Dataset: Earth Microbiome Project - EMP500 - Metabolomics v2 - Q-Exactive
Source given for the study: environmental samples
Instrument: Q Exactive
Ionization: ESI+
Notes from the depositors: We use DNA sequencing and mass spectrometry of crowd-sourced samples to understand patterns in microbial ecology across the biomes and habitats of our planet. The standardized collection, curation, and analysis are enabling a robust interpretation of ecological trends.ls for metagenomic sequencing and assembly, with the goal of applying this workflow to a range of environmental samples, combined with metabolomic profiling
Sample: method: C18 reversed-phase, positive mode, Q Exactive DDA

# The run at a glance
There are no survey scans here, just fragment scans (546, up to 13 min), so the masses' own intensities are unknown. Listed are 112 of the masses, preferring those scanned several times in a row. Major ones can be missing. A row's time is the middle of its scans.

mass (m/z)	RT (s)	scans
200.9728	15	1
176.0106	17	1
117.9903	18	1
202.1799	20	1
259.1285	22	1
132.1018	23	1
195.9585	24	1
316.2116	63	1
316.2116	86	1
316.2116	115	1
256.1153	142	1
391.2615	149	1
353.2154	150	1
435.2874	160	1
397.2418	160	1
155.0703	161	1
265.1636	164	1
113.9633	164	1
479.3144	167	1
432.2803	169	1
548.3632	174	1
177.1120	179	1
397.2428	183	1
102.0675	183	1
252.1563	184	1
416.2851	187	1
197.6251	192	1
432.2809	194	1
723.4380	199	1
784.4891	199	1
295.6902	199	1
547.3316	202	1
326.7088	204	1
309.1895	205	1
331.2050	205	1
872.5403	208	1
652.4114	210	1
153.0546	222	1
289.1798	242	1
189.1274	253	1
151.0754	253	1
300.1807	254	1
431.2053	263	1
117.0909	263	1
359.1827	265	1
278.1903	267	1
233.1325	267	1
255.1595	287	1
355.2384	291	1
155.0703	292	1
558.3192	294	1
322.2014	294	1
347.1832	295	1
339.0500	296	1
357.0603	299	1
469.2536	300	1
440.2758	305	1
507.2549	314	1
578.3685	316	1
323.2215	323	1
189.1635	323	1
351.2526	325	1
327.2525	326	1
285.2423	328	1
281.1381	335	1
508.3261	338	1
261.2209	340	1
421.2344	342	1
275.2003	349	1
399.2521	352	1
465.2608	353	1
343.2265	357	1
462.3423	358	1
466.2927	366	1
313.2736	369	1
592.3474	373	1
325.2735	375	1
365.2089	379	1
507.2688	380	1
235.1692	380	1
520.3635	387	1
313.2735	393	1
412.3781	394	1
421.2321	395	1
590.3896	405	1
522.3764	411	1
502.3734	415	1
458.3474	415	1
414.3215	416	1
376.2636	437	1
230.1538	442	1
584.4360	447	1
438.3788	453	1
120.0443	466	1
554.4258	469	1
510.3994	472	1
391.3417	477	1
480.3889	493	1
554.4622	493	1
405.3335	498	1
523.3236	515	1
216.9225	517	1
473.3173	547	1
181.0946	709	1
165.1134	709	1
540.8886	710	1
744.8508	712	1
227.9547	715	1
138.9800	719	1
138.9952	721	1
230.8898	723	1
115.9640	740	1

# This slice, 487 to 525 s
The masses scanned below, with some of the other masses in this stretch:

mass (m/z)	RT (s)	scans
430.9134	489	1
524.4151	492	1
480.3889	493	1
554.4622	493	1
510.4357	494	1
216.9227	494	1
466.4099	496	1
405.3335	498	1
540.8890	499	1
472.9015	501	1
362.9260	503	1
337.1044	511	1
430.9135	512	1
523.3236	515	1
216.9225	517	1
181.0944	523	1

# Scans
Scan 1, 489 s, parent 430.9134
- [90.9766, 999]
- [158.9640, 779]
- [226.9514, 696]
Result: Reads as salt cluster ion. Confidence 0.84.

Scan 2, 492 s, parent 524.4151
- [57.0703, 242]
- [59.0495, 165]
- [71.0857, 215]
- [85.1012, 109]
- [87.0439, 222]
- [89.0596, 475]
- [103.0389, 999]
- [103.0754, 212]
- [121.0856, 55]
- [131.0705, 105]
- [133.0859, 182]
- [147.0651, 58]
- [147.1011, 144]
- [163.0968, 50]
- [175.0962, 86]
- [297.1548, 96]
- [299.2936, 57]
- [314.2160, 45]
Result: Likely formula C27H54O8 ([M+NH4]+, ion C27H58NO8+). Confidence 1.00.
Structure candidates for C27H54O8 [M+NH4]+, most likely first: CCCCCCCCCCCCCCCOCCOCCOCCOCCOCCOCC(=O)O, p=24% | not listed, p=76%
Peaks: 299.2936 C19H39O2+ | 297.1548 C12H25O8+ | 175.0962 C8H15O4+ | 163.0968 C7H15O4+ | 147.1011 C7H15O3+ | 147.0651 C6H11O4+ | 131.0705 C6H11O3+ | 121.0856 C5H13O3+ | 103.0754 C5H11O2+ | 103.0389 C4H7O3+ | 87.0439 C4H7O2+ | 85.1012 C6H13+ | 71.0857 C5H11+ | 59.0495 C3H7O+ | 57.0703 C4H9+

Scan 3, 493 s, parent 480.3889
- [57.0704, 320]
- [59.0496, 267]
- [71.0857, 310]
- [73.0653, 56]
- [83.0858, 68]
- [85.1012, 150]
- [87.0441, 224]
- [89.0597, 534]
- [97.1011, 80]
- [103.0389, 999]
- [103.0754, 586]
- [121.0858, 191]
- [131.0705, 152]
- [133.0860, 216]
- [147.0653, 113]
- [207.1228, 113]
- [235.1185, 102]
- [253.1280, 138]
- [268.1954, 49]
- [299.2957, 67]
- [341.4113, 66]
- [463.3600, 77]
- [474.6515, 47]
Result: Likely formula C25H50O7 ([M+NH4]+, ion C25H54NO7+). Confidence 0.97.
Structure candidates for C25H50O7 [M+NH4]+, most likely first: CCCCCCCCCCCCCCCOC(=O)COCCOCCOCCOCCO (in silico), p=8% | CCCCCCCCCCCCCCCOCCOCCOCCOCCOCC(=O)O, p=7% | not listed, p=85%
Peaks: 253.1280 C10H21O7+ | 235.1185 C10H19O6+ | 207.1228 C9H19O5+ | 147.0653 C6H11O4+ | 131.0705 C6H11O3+ | 121.0858 C5H13O3+ | 103.0754 C5H11O2+ | 103.0389 C4H7O3+ | 97.1011 C7H13+ | 87.0441 C4H7O2+ | 85.1012 C6H13+ | 83.0858 C6H11+ | 73.0653 C4H9O+ | 71.0857 C5H11+ | 59.0496 C3H7O+ | 57.0704 C4H9+

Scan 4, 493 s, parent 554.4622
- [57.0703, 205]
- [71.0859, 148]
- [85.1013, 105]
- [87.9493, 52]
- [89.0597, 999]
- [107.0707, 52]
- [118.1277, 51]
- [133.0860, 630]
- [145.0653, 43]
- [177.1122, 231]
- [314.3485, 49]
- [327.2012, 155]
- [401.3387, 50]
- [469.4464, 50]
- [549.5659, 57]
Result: [M+NH4]+ of C29H60O8; a weak lead is CCCCCCCCCCCCCCCOCCOCCOCCOCCOCCOCCOCCO or something close to it. Confidence 0.62.
Peaks: 327.2012 C14H31O8+ | 145.0653 C10H9O+ | 107.0707 C4H11O3+ | 85.1013 C6H13+ | 71.0859 C5H11+ | 57.0703 C4H9+

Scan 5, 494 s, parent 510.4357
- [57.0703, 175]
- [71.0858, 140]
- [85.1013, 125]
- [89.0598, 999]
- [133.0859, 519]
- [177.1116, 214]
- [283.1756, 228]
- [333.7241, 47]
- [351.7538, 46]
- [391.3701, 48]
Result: [M+NH4]+ of C27H56O7; a weak lead is CCCCCCCCCCCCCCCOCCOCCOCCOCCOCCOCCO or something close to it. Confidence 0.65.
Peaks: 283.1756 C12H27O7+ | 85.1013 C6H13+ | 71.0858 C5H11+ | 57.0703 C4H9+

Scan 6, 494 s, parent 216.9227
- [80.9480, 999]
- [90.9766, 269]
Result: Reads as inorganic or metal-containing ion. Confidence 0.65.

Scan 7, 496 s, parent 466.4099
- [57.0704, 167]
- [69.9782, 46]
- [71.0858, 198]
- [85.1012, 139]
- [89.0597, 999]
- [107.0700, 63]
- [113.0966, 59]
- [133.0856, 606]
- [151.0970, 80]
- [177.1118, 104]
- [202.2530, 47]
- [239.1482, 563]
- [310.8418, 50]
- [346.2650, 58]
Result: [M+NH4]+ of C25H52O6; a weak lead is CCCCCCCCCCCCCCCOCCOCCOCCOCCOCCO or something close to it. Confidence 0.57.
Peaks: 239.1482 C10H23O6+ | 151.0970 C6H15O4+ | 113.0966 C7H13O+ | 107.0700 C4H11O3+ | 85.1012 C6H13+ | 71.0858 C5H11+ | 57.0704 C4H9+

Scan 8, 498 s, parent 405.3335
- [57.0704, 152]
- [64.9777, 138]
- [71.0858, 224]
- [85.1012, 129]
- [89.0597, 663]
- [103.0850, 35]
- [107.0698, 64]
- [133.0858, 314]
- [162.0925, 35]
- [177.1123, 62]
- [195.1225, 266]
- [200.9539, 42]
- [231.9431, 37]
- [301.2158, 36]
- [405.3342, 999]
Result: A weak lead: FA 24:1;O, C24H46O3, [M+Na]+. This ion alone may not settle the call. Confidence 0.53.
Peaks: 405.3342 C24H46NaO3+ precursor | 107.0698 C4H11O3+ | 85.1012 C6H13+ | 71.0858 C5H11+ | 57.0704 C4H9+

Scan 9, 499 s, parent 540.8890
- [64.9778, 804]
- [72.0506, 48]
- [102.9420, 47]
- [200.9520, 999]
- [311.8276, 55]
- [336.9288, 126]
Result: Reads as inorganic or metal-containing ion. Confidence 0.80.

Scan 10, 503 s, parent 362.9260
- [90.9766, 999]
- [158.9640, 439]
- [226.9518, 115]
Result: Reads as salt cluster ion. Confidence 0.94.

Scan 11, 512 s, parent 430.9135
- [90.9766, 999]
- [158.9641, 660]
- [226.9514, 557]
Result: Reads as salt cluster ion. Confidence 0.84.

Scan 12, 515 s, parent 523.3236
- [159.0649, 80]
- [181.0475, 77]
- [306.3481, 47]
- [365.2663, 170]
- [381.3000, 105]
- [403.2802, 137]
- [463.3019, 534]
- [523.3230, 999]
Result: Likely formula C27H48O8 ([M+Na]+, ion C27H48NaO8+). Confidence 1.00.
Peaks: 523.3230 C27H48NaO8+ precursor | 463.3019 C25H44NaO6+ | 381.3000 C23H41O4+ | 365.2663 C20H38NaO4+ | 181.0475 C7H10NaO4+ | 159.0649 C7H11O4+

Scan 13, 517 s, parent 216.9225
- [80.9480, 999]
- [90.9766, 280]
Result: Likely salt cluster ion: C2H2O4ClNa4+. This scan alone may not settle the call. Confidence 0.95.

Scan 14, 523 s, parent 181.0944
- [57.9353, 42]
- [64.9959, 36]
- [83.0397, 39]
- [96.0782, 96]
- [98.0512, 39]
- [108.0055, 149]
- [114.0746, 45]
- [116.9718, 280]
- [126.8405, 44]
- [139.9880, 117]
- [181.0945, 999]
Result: Ion formula probably C7H14N2NaO2+.

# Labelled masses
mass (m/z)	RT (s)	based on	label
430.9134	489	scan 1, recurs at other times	probably a salt cluster ion (perhaps background, or a peak's tail)
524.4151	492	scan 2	probably C27H54O8 [M+NH4]+
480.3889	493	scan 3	probably C25H50O7 [M+NH4]+
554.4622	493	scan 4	tentatively CCCCCCCCCCCCCCCOCCOCCOCCOCCOCCOCCOCCO or an isomer, C29H60O8 [M+NH4]+, usually a lab contaminant
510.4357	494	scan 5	tentatively CCCCCCCCCCCCCCCOCCOCCOCCOCCOCCOCCO or an isomer, C27H56O7 [M+NH4]+, usually a lab contaminant
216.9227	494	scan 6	probably an inorganic or metal-containing ion
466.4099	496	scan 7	tentatively CCCCCCCCCCCCCCCOCCOCCOCCOCCOCCO or an isomer, C25H52O6 [M+NH4]+, usually a lab contaminant
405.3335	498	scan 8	tentatively FA 24:1;O, C24H46O3 [M+Na]+
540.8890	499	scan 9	probably an inorganic or metal-containing ion
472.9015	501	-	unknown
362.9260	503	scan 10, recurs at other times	probably a salt cluster ion (perhaps background, or a peak's tail)
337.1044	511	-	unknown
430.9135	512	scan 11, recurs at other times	probably a salt cluster ion (perhaps background, or a peak's tail)
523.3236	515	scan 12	probably C27H48O8 [M+Na]+
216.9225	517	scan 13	probably a salt cluster ion
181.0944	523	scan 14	tentatively C7H14N2NaO2+